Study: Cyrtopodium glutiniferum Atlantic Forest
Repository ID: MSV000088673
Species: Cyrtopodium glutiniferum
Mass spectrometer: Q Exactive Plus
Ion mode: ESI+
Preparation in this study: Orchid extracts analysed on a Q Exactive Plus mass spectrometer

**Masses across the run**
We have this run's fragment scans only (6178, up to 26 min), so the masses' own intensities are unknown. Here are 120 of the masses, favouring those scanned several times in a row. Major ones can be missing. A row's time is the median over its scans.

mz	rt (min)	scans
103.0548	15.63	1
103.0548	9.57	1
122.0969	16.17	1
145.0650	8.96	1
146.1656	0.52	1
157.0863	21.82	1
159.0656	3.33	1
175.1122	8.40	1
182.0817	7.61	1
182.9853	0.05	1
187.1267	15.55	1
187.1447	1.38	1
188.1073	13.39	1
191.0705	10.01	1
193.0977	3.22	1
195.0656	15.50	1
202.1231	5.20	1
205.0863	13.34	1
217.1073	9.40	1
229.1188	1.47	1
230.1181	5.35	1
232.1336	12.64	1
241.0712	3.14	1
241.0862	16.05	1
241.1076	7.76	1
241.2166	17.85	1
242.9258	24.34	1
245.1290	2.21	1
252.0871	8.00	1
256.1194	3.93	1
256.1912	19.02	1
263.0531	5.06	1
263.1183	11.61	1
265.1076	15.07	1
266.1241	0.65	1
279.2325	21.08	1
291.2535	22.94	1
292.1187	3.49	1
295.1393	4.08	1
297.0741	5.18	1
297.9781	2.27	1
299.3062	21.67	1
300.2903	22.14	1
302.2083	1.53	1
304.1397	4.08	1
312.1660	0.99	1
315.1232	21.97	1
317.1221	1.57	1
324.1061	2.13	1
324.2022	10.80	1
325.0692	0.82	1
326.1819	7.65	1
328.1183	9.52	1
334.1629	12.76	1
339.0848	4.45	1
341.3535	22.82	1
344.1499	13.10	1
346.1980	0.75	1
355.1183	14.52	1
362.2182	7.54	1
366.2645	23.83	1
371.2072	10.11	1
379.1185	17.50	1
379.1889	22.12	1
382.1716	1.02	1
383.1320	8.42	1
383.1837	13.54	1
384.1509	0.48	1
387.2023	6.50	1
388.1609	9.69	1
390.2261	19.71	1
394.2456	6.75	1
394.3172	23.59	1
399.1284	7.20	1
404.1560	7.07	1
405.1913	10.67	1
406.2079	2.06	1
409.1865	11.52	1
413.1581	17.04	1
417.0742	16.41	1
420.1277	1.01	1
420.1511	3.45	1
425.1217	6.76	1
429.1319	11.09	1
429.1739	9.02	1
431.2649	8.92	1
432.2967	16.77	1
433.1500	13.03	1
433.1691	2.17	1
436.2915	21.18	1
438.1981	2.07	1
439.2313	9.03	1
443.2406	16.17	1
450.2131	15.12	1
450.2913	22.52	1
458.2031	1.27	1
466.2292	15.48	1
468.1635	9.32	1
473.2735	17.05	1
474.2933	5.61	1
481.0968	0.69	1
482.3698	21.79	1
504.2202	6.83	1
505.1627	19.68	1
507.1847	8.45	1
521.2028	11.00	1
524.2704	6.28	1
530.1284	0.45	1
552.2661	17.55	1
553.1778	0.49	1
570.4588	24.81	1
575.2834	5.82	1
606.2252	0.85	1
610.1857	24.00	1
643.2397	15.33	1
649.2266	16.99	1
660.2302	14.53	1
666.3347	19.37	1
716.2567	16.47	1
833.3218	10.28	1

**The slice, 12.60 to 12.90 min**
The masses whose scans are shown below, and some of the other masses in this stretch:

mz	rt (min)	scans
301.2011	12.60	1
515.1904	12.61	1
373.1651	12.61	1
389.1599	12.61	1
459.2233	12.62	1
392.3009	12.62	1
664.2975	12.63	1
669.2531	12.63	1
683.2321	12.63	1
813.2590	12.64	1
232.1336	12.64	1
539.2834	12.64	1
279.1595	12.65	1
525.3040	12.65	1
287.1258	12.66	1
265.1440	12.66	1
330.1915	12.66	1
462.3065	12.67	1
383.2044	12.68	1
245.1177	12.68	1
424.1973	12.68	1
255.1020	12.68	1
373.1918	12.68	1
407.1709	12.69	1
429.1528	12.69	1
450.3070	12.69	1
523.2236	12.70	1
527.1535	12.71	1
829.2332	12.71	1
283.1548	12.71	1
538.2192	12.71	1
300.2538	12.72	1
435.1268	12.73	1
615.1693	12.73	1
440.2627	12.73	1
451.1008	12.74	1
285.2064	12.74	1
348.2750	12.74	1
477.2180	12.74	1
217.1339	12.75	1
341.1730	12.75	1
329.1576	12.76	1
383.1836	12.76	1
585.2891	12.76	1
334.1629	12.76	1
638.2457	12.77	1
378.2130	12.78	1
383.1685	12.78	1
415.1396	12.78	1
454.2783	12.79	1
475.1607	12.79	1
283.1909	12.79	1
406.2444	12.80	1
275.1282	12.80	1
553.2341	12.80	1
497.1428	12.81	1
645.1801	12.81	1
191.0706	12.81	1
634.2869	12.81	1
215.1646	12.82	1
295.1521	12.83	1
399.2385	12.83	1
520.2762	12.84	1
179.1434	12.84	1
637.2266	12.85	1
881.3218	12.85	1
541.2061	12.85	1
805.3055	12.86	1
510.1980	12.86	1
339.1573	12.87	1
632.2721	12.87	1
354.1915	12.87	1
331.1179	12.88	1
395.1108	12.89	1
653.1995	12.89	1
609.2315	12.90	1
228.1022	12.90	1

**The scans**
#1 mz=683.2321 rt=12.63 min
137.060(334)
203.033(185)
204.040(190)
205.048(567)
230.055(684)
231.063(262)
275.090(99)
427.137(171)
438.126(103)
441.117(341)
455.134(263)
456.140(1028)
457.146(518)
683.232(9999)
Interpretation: Ion C33H40NaO14+, likely [M+Na]+ of C33H40O14; structure open. Likely class: Furanoid lignans.
Peak formulas, by exact mass: 683.232 = C33H40NaO14+ (precursor); 455.134 = C22H24NaO9+; 441.117 = C21H22NaO9+; 275.090 = C13H16NaO5+; 231.063 = C11H12NaO4+; 230.055 = C11H11NaO4+•; 205.048 = C9H10NaO4+; 204.040 = C9H9NaO4+•; 203.033 = C9H8NaO4+; 137.060 = C8H9O2+

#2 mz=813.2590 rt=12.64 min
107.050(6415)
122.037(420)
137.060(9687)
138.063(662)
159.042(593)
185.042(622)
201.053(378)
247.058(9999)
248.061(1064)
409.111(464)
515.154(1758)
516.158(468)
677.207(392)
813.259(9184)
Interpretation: Ion C38H46NaO18+, likely [M+Na]+ of C38H46O18; structure open.
Peak formulas, by exact mass: 813.259 = C38H46NaO18+ (precursor); 515.154 = C24H28NaO11+; 247.058 = C11H12NaO5+; 185.042 = C6H10NaO5+; 159.042 = C8H8NaO2+; 137.060 = C8H9O2+; 107.050 = C7H7O+

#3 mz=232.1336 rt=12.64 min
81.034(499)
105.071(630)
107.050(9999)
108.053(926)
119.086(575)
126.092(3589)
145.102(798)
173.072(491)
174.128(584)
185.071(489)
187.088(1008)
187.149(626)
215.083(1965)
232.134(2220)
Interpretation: Ion C14H18NO2+, likely [M+H]+ of C14H17NO2; structure open.
Peak formulas, by exact mass: 232.134 = C14H18NO2+ (precursor); 174.128 = C12H16N+ (C2H2O2 lost); 145.102 = C11H13+ (C3H5NO2 lost); 126.092 = C7H12NO+ (C7H6O lost); 119.086 = C9H11+ (C5H7NO2 lost); 107.050 = C7H7O+ (C7H11NO lost); 105.071 = C8H9+ (C6H9NO2 lost); 81.034 = C5H5O+ (C9H13NO lost)

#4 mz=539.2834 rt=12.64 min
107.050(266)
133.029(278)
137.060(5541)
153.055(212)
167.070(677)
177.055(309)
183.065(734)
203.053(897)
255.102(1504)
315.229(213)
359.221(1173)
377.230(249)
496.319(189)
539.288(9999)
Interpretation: Mass differences fit C6H12O6 to 359.221.

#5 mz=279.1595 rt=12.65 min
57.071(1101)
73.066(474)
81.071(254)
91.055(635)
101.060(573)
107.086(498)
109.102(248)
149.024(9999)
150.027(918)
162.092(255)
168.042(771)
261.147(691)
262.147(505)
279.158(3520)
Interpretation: Ion C16H23O4+, likely [M+H]+ of C16H22O4; structure open.
Peak formulas, by exact mass: 279.158 = C16H23O4+ (precursor); 149.024 = C8H5O3+ (C8H18O lost); 107.086 = C8H11+ (C8H12O4 lost); 101.060 = C5H9O2+ (C11H14O2 lost); 91.055 = C7H7+ (C9H16O4 lost); 73.066 = C4H9O+; 57.071 = C4H9+
Structure candidates for C16H22O4 [M+H]+, most likely first: Diisobutyl phthalate, CC(C)COC(=O)c1ccccc1C(=O)OCC(C)C: 0.16; Dibutyl phthalate, CCCCOC(=O)c1ccccc1C(=O)OCCCC: 0.08; not listed: 0.76

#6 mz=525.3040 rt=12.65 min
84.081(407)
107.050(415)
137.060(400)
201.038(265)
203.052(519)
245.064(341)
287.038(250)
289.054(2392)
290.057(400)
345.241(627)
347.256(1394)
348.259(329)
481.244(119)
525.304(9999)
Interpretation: Mass differences fit C6H12O6 to 345.241. Fragments with one fitting formula: 107.050 C7H7O+, 84.081 C5H10N+. Possible markers: 84.081 (lysine or pipecolate immonium).

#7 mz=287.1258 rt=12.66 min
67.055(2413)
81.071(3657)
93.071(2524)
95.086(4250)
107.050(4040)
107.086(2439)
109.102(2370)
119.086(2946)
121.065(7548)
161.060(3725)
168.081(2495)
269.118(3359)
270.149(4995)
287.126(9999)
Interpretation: Fragments with one fitting formula: 121.065 C8H9O+, 119.086 C9H11+, 109.102 C8H13+, 107.086 C8H11+, 107.050 C7H7O+, 95.086 C7H11+, 93.071 C7H9+, 81.071 C6H9+, 67.055 C5H7+.

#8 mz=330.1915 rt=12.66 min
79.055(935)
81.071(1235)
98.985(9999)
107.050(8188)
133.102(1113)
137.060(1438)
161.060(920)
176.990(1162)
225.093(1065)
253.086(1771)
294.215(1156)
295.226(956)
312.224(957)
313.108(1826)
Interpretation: Ion formula probably C16H28NO6+. Some main peaks are unassigned, so the spectrum may be mixed.

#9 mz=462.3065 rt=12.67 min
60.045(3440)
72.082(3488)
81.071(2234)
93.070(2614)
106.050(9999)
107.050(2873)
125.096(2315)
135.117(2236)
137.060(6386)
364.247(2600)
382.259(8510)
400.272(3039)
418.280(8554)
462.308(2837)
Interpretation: Fragments with one fitting formula: 135.117 C10H15+, 125.096 C8H13O+, 107.050 C7H7O+, 106.050 C3H8NO3+, 93.070 C7H9+, 81.071 C6H9+, 72.082 C4H10N+.

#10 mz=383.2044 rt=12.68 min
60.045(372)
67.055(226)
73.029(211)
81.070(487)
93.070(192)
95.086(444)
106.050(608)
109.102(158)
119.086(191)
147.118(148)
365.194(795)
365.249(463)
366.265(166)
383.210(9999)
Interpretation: Mass differences fit H2O to 365.194. Fragments with one fitting formula: 147.118 C11H15+, 119.086 C9H11+, 109.102 C8H13+, 106.050 C3H8NO3+, 95.086 C7H11+, 93.070 C7H9+, 81.070 C6H9+, 73.029 C3H5O2+, 67.055 C5H7+.

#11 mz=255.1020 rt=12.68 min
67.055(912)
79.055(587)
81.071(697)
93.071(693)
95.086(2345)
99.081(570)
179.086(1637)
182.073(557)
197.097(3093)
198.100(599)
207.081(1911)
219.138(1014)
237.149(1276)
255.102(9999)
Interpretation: Ion formula C16H15O3+; adduct and structure open.
Peak formulas, by exact mass: 255.102 = C16H15O3+ (precursor); 207.081 = C15H11O+ (CH4O2 lost); 197.097 = C14H13O+ (C2H2O2 lost); 182.073 = C13H10O+•; 179.086 = C14H11+ (C2H4O3 lost); 93.071 = C7H9+ (C9H6O3 lost); 81.071 = C6H9+ (C10H6O3 lost); 79.055 = C6H7+ (C10H8O3 lost); 67.055 = C5H7+ (C11H8O3 lost)

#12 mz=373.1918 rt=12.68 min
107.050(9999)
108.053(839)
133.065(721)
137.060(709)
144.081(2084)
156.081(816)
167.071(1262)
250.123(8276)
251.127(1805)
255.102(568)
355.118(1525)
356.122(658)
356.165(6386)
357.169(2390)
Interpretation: Fragments with one fitting formula: 156.081 C11H10N+, 144.081 C10H10N+, 107.050 C7H7O+. Ranked ion formulas (unconfirmed): C16H29N4O4S+ 0.42.

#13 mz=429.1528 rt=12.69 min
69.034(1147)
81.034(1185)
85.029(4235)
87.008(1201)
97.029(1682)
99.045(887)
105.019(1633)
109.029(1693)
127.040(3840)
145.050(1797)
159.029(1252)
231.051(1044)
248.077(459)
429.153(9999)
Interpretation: Ion C21H26NaO8+, likely [M+Na]+ of C21H26O8; structure open. Likely class: Stilbenes. This ion alone may not settle the call.
Peak formulas, by exact mass: 429.153 = C21H26NaO8+ (precursor); 231.051 = C9H11O7+ (C12H15NaO lost); 159.029 = C6H7O5+; 145.050 = C6H9O4+; 127.040 = C6H7O3+; 109.029 = C6H5O2+; 105.019 = C3H5O4+; 99.045 = C5H7O2+; 97.029 = C5H5O2+; 87.008 = C3H3O3+; 85.029 = C4H5O2+; 81.034 = C5H5O+; 69.034 = C4H5O+

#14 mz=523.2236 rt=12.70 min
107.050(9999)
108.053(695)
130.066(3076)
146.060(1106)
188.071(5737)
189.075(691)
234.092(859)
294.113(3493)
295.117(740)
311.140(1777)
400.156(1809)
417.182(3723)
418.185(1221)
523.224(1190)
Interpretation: Ion C32H31N2O5+, likely [M+H]+ of C32H30N2O5; structure open. Likely class: Indoles and derivatives.
Peak formulas, by exact mass: 523.224 = C32H31N2O5+ (precursor); 417.182 = C25H25N2O4+ (C7H6O lost); 400.156 = C25H22NO4+ (C7H9NO lost); 311.140 = C18H19N2O3+; 294.113 = C18H16NO3+; 234.092 = C16H12NO+; 188.071 = C11H10NO2+; 146.060 = C9H8NO+; 130.066 = C9H8N+; 107.050 = C7H7O+

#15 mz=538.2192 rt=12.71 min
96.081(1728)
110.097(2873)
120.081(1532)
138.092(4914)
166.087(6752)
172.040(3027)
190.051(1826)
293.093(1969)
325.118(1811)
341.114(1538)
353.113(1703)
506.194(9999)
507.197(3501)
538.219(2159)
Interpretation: Ion C28H32N3O8+, likely [M+H]+ of C28H31N3O8; structure open.
Peak formulas, by exact mass: 538.219 = C28H32N3O8+ (precursor); 506.194 = C27H28N3O7+ (CH4O lost); 353.113 = C16H19NO8+•; 325.118 = C15H19NO7+•; 293.093 = C17H13N2O3+; 190.051 = C10H8NO3+; 172.040 = C10H6NO2+; 166.087 = C9H12NO2+; 138.092 = C8H12NO+; 120.081 = C8H10N+; 110.097 = C7H12N+; 96.081 = C6H10N+

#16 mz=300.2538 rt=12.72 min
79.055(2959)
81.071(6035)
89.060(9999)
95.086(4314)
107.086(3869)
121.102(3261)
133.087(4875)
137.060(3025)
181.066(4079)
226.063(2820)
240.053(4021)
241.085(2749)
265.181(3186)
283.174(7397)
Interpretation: Ion formula C17H34NO3+; adduct and structure open.
Peak formulas, by exact mass: 137.060 = C8H9O2+; 121.102 = C9H13+; 107.086 = C8H11+; 95.086 = C7H11+; 81.071 = C6H9+; 79.055 = C6H7+

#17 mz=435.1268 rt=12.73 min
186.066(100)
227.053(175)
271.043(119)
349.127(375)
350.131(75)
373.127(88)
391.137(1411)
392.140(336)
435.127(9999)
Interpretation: Ion C19H24NaO10+, likely [M+Na]+ of C19H24O10; structure open.
Peak formulas, by exact mass: 435.127 = C19H24NaO10+ (precursor); 391.137 = C18H24NaO8+ (CO2 lost); 373.127 = C18H22NaO7+ (CH2O3 lost); 349.127 = C16H22NaO7+ (C3H2O3 lost); 271.043 = C9H12NaO8+ (C10H12O2 lost)
Structure candidates for C19H24O10 [M+Na]+, most likely first: C=CCc1ccc(OC2OC(COC(=O)CC(=O)O)C(O)C(O)C2O)c(OC)c1: 0.45; not listed: 0.55

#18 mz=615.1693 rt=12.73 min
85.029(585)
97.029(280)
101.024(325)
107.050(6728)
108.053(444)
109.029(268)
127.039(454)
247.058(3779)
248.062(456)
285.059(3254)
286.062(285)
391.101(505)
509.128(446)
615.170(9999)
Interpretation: Ion C28H32NaO14+, likely [M+Na]+ of C28H32O14; structure open.
Peak formulas, by exact mass: 615.170 = C28H32NaO14+ (precursor); 509.128 = C21H26NaO13+ (C7H6O lost); 391.101 = C17H20NaO9+; 285.059 = C10H14NaO8+; 247.058 = C11H12NaO5+; 127.039 = C6H7O3+; 107.050 = C7H7O+; 101.024 = C4H5O3+; 97.029 = C5H5O2+; 85.029 = C4H5O2+

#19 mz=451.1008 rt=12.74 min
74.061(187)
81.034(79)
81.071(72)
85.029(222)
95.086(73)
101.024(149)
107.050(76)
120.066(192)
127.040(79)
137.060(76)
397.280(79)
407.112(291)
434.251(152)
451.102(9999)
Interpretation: Comes out with scan 17, and together they fit one molecule, C19H24O10, as [M+Na]+ there and [M+K]+ here. From this scan alone: Ion formula probably C22H20NaO9+. This scan alone may not settle the call.
Peak formulas, by exact mass: 451.102 = C22H20NaO9+ (precursor); 407.112 = C21H20NaO7+ (CO2 lost); 137.060 = C8H9O2+; 127.040 = C6H7O3+; 107.050 = C7H7O+; 101.024 = C4H5O3+; 95.086 = C7H11+; 85.029 = C4H5O2+; 81.071 = C6H9+; 81.034 = C5H5O+

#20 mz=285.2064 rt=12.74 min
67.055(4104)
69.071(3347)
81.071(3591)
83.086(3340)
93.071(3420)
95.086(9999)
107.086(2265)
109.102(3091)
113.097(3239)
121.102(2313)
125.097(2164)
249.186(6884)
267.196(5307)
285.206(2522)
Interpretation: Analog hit: FA 18:2;O3 | [M+H-H2O]+ | delta -26.0157 | -C2H2. (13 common, 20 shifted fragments) Ion formula C16H29O4+. The formula is firmer than the structure.
Peak formulas, by exact mass: 285.206 = C16H29O4+ (precursor); 267.196 = C16H27O3+ (H2O lost); 249.186 = C16H25O2+ (2 H2O lost); 125.097 = C8H13O+ (C8H16O3 lost); 121.102 = C9H13+ (C7H16O4 lost); 109.102 = C8H13+ (C8H16O4 lost); 107.086 = C8H11+ (C8H18O4 lost); 95.086 = C7H11+ (C9H18O4 lost); 93.071 = C7H9+ (C9H20O4 lost); 83.086 = C6H11+; 81.071 = C6H9+; 69.071 = C5H9+; 67.055 = C5H7+

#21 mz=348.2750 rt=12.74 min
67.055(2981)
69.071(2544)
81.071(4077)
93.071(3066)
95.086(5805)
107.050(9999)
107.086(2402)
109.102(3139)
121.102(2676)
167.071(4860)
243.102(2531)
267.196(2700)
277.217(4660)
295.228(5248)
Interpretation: Ion formula C18H38NO5+; adduct and structure open.
Peak formulas, by exact mass: 295.228 = C18H31O3+ (2 H2O + NH3 lost); 167.071 = C9H11O3+; 121.102 = C9H13+; 109.102 = C8H13+; 107.086 = C8H11+; 107.050 = C7H7O+; 95.086 = C7H11+; 93.071 = C7H9+; 81.071 = C6H9+; 69.071 = C5H9+; 67.055 = C5H7+

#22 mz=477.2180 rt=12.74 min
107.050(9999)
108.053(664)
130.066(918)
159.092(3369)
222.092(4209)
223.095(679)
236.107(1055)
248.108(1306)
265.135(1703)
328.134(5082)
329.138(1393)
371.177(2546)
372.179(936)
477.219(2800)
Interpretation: Ion C31H29N2O3+, likely [M+H]+ of C31H28N2O3; structure open.
Peak formulas, by exact mass: 477.219 = C31H29N2O3+ (precursor); 371.177 = C24H23N2O2+ (C7H6O lost); 328.134 = C22H18NO2+ (C9H11NO lost); 265.135 = C17H17N2O+; 248.108 = C17H14NO+; 222.092 = C15H12NO+; 159.092 = C10H11N2+; 130.066 = C9H8N+; 107.050 = C7H7O+

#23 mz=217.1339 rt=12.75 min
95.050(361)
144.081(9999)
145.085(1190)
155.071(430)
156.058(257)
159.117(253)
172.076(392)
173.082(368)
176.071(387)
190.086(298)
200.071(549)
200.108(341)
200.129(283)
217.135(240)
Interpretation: [M+H]+ of C13H16N2O; probably C3:0 Tryptamine, CCC(=O)NCCc1c[nH]c2ccccc12 or a near isomer. Likely class: Indoles and derivatives.
Peak formulas, by exact mass: 217.135 = C13H17N2O+ (precursor); 144.081 = C10H10N+ (C3H7NO lost)
Structure candidates for C13H16N2O [M+H]+, most likely first: C3:0 Tryptamine, CCC(=O)NCCc1c[nH]c2ccccc12: 0.27; not listed: 0.73

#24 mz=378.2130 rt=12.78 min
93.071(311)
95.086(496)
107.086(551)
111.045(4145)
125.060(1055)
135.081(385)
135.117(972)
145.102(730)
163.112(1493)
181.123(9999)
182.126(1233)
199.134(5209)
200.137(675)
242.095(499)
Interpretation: Ion C17H32NO8+, likely [M+NH4]+ of C17H28O8; structure open.
Peak formulas, by exact mass: 199.134 = C11H19O3+ (C6H13NO5 lost); 181.123 = C11H17O2+ (C6H15NO6 lost); 163.112 = C11H15O+; 145.102 = C11H13+; 135.117 = C10H15+; 125.060 = C7H9O2+; 111.045 = C6H7O2+; 107.086 = C8H11+; 95.086 = C7H11+

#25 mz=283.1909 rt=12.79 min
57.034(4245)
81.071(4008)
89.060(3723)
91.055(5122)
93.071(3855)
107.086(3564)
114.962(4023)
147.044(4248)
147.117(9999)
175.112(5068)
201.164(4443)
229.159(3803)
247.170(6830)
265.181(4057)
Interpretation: Ion formula C16H27O4+; adduct and structure open.
Peak formulas, by exact mass: 265.181 = C16H25O3+ (H2O lost); 247.170 = C16H23O2+ (2 H2O lost); 229.159 = C16H21O+ (3 H2O lost); 201.164 = C15H21+; 147.117 = C11H15+ (C5H12O4 lost); 147.044 = C9H7O2+; 107.086 = C8H11+ (C8H16O4 lost); 93.071 = C7H9+ (C9H18O4 lost); 91.055 = C7H7+ (C9H20O4 lost); 81.071 = C6H9+; 57.034 = C3H5O+

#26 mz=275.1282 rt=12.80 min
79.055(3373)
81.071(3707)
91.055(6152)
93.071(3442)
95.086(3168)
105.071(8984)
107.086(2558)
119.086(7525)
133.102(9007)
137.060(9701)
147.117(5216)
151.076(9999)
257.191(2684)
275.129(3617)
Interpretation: Ion formula C16H19O4+; adduct and structure open.
Peak formulas, by exact mass: 275.129 = C16H19O4+ (precursor); 151.076 = C9H11O2+ (C7H8O2 lost); 147.117 = C11H15+ (C5H4O4 lost); 137.060 = C8H9O2+ (C8H10O2 lost); 133.102 = C10H13+ (C6H6O4 lost); 119.086 = C9H11+ (C7H8O4 lost); 107.086 = C8H11+ (C8H8O4 lost); 105.071 = C8H9+ (C8H10O4 lost); 95.086 = C7H11+ (C9H8O4 lost); 93.071 = C7H9+ (C9H10O4 lost); 91.055 = C7H7+ (C9H12O4 lost); 81.071 = C6H9+ (C10H10O4 lost); 79.055 = C6H7+ (C10H12O4 lost)

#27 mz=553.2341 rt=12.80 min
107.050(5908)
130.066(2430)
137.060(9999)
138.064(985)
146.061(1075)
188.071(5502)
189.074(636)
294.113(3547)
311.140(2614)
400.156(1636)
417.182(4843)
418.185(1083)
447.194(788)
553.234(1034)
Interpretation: Ion C33H33N2O6+, likely [M+H]+ of C33H32N2O6; structure open.
Peak formulas, by exact mass: 553.234 = C33H33N2O6+ (precursor); 447.194 = C26H27N2O5+ (C7H6O lost); 417.182 = C25H25N2O4+ (C8H8O2 lost); 400.156 = C25H22NO4+ (C8H11NO2 lost); 311.140 = C18H19N2O3+; 294.113 = C18H16NO3+; 188.071 = C11H10NO2+; 146.061 = C9H8NO+; 137.060 = C8H9O2+; 130.066 = C9H8N+; 107.050 = C7H7O+

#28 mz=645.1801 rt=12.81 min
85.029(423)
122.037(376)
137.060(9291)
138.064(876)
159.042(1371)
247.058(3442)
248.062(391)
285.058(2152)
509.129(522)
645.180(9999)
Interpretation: Ion C29H34NaO15+, likely [M+Na]+ of C29H34O15; structure open.
Peak formulas, by exact mass: 645.180 = C29H34NaO15+ (precursor); 509.129 = C21H26NaO13+ (C8H8O2 lost); 247.058 = C11H12NaO5+; 159.042 = C8H8NaO2+; 137.060 = C8H9O2+; 85.029 = C4H5O2+

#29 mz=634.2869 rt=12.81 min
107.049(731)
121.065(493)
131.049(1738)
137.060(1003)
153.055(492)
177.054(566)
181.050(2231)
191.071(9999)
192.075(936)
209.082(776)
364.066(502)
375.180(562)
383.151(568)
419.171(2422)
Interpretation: Ion C32H44NO12+, likely [M+NH4]+ of C32H40O12; structure open.
Peak formulas, by exact mass: 419.171 = C22H27O8+; 383.151 = C22H23O6+; 209.082 = C11H13O4+; 191.071 = C11H11O3+; 181.050 = C9H9O4+; 153.055 = C8H9O3+; 137.060 = C8H9O2+; 131.049 = C9H7O+; 121.065 = C8H9O+; 107.049 = C7H7O+

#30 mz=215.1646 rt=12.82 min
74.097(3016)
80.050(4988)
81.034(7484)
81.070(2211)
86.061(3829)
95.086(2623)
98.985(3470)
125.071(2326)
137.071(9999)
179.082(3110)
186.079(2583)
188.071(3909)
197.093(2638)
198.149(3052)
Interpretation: Fragments with one fitting formula: 95.086 C7H11+, 81.070 C6H9+.

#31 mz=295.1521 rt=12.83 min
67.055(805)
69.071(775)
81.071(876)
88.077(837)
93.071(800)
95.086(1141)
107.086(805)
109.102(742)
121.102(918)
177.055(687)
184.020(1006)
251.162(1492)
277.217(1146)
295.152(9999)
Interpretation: Ion formula C14H24NaO5+; adduct and structure open. This ion alone may not settle the call.
Peak formulas, by exact mass: 295.152 = C14H24NaO5+ (precursor); 251.162 = C13H24NaO3+ (CO2 lost); 121.102 = C9H13+ (C5H11NaO5 lost); 109.102 = C8H13+ (C6H11NaO5 lost); 107.086 = C8H11+ (C6H13NaO5 lost); 95.086 = C7H11+; 93.071 = C7H9+; 81.071 = C6H9+; 69.071 = C5H9+; 67.055 = C5H7+

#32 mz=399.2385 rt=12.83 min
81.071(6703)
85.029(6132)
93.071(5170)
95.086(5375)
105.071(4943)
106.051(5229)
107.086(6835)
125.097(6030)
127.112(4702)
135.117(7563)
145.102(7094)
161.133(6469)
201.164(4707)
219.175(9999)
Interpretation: Ion formula C21H35O7+; adduct and structure open.
Peak formulas, by exact mass: 219.175 = C15H23O+ (C6H12O6 lost); 201.164 = C15H21+ (C6H14O7 lost); 161.133 = C12H17+; 145.102 = C11H13+; 135.117 = C10H15+; 127.112 = C8H15O+; 125.097 = C8H13O+; 107.086 = C8H11+; 105.071 = C8H9+; 95.086 = C7H11+; 93.071 = C7H9+; 85.029 = C4H5O2+; 81.071 = C6H9+

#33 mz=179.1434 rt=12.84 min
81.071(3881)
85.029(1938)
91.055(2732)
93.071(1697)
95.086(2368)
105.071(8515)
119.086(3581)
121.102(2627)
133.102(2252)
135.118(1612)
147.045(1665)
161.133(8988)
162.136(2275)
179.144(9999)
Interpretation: Ion formula C12H19O+; adduct and structure open.
Peak formulas, by exact mass: 179.144 = C12H19O+ (precursor); 161.133 = C12H17+ (H2O lost); 135.118 = C10H15+ (C2H4O lost); 133.102 = C10H13+ (C2H6O lost); 121.102 = C9H13+ (C3H6O lost); 119.086 = C9H11+ (C3H8O lost); 105.071 = C8H9+ (C4H10O lost); 95.086 = C7H11+ (C5H8O lost); 93.071 = C7H9+ (C5H10O lost); 91.055 = C7H7+ (C5H12O lost); 81.071 = C6H9+ (C6H10O lost)

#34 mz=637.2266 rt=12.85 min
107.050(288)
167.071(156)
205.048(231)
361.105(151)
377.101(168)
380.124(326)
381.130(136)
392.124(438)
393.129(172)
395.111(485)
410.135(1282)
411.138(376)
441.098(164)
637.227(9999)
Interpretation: Ion C32H38NaO12+, likely [M+Na]+ of C32H38O12; structure open.
Peak formulas, by exact mass: 637.227 = C32H38NaO12+ (precursor); 410.135 = C21H23NaO7+•; 395.111 = C20H20NaO7+; 392.124 = C21H21NaO6+•; 380.124 = C20H21NaO6+•; 377.101 = C20H18NaO6+; 205.048 = C9H10NaO4+; 167.071 = C9H11O3+; 107.050 = C7H7O+
Structure candidates for C32H38O12 [M+Na]+, most likely first: COc1cc(C(O)C(CO)Oc2c(OC)cc(C3Oc4c(OC)cc(C=CCO)cc4C3CO)cc2OC)cc(OC)c1O (in silico): 0.19; not listed: 0.81

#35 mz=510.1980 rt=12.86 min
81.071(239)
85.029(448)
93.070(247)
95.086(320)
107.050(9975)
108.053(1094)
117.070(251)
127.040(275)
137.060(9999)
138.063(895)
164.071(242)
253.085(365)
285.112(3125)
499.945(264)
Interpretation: Ion formula probably C24H32NO11+.
Peak formulas, by exact mass: 137.060 = C8H9O2+; 107.050 = C7H7O+; 85.029 = C4H5O2+

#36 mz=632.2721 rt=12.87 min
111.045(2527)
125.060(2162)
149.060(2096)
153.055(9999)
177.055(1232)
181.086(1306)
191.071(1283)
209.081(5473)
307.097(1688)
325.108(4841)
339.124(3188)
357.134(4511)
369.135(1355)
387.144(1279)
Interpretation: Elutes with scan 34, and together they fit one molecule, C32H38O12, as [M+Na]+ there and [M+NH4]+ here. That would make the ion C32H42NO12+.
Peak formulas, by exact mass: 369.135 = C21H21O6+; 357.134 = C20H21O6+; 339.124 = C20H19O5+; 325.108 = C19H17O5+; 307.097 = C19H15O4+; 209.081 = C11H13O4+; 191.071 = C11H11O3+; 181.086 = C10H13O3+; 177.055 = C10H9O3+; 153.055 = C8H9O3+; 149.060 = C9H9O2+; 125.060 = C7H9O2+; 111.045 = C6H7O2+
Structure candidates for C32H38O12 [M+NH4]+, most likely first: buddlenol C, COc1cc(C(O)C(CO)Oc2c(OC)cc(C3OCC4C(c5cc(OC)c(O)c(OC)c5)OCC34)cc2OC)ccc1O: 0.10; not listed: 0.90

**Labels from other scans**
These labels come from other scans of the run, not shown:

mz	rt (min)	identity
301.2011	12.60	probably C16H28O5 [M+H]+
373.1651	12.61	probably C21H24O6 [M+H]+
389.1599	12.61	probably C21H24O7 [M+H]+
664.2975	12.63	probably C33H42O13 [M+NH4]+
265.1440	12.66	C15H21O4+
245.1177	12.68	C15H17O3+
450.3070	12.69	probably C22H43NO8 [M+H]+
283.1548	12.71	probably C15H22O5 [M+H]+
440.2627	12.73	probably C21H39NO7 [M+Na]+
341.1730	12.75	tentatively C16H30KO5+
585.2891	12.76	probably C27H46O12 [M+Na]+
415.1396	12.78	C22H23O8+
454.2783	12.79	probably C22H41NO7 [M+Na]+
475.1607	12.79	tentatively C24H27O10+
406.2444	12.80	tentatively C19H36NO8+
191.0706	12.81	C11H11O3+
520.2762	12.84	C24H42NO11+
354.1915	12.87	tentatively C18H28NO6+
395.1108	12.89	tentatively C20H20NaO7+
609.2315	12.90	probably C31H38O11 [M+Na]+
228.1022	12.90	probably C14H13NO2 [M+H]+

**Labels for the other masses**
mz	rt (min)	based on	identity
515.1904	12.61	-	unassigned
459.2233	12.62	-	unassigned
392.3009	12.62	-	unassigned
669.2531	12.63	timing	probably [M+Na]+ of the molecule that gives 664.2975 (C33H42O13)
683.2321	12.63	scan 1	probably C33H40O14 [M+Na]+
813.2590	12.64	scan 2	probably C38H46O18 [M+Na]+
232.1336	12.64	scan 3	probably C14H17NO2 [M+H]+
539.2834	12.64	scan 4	unassigned
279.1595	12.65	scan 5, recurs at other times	probably C16H22O4 [M+H]+ (perhaps background, or a peak's tail)
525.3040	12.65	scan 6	unassigned
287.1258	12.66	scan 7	unassigned
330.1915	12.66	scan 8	tentatively C16H28NO6+ (the spectrum may be mixed)
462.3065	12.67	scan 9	unassigned
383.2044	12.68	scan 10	unassigned
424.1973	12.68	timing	probably [M+NH4]+ of the molecule that gives 429.1528 (C21H26O8)
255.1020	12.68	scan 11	C16H15O3+
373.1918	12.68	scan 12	unassigned
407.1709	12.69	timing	probably [M+H]+ of the molecule that gives 429.1528 (C21H26O8)
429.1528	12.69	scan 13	probably C21H26O8 [M+Na]+
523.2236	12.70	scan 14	probably C32H30N2O5 [M+H]+
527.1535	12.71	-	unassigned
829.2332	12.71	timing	probably [M+K]+ of the molecule that gives 813.2590 (C38H46O18)
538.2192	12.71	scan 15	probably C28H31N3O8 [M+H]+
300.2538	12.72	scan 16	C17H34NO3+
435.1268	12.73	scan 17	probably C19H24O10 [M+Na]+
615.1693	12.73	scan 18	probably C28H32O14 [M+Na]+
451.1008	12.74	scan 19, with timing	tentatively C22H20NaO9+, though it may just be [M+K]+ of the molecule that gives 435.1268 (C19H24O10)
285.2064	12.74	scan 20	C16H29O4+
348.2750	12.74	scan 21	C18H38NO5+
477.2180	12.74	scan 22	probably C31H28N2O3 [M+H]+
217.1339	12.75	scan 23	likely C3:0 Tryptamine or an isomer, C13H16N2O [M+H]+
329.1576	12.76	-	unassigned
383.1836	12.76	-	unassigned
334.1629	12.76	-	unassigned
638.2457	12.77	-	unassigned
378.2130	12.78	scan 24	probably C17H28O8 [M+NH4]+
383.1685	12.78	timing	probably [M+Na]+ of the molecule that gives 378.2130 (C17H28O8)
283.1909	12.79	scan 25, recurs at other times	C16H27O4+ (perhaps background, or a peak's tail)
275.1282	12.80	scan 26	C16H19O4+
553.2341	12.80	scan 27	probably C33H32N2O6 [M+H]+
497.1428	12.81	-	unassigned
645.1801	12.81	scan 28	probably C29H34O15 [M+Na]+
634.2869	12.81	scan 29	probably C32H40O12 [M+NH4]+
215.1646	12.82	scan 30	unassigned
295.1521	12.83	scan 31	probably C14H24NaO5+
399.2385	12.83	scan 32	C21H35O7+
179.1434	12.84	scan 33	C12H19O+
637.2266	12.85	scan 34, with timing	probably [M+Na]+ of the molecule that gives 632.2721 (C32H38O12)
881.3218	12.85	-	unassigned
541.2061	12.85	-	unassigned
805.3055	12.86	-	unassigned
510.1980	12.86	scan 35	tentatively C24H32NO11+
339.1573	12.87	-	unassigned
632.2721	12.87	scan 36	probably C32H38O12 [M+NH4]+
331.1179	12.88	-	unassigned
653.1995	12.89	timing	probably [M+K]+ of the molecule that gives 632.2721 (C32H38O12)

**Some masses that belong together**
- At 12.63 min, 2 masses probably come from one molecule, C33H42O13: 664.2975 [M+NH4]+ and 669.2531 [M+Na]+.
- At 12.64 min, 2 masses probably come from one molecule, C38H46O18: 813.2590 [M+Na]+ and 829.2332 [M+K]+.
- At 12.69 min, 3 masses probably come from one molecule, C21H26O8: 429.1528 [M+Na]+, 407.1709 [M+H]+ and 424.1973 [M+NH4]+.
- At 12.78 min, 2 masses probably come from one molecule, C17H28O8: 378.2130 [M+NH4]+ and 383.1685 [M+Na]+.
- At 12.87 min, 3 masses probably come from one molecule, C32H38O12: 632.2721 [M+NH4]+, 637.2266 [M+Na]+ and 653.1995 [M+K]+.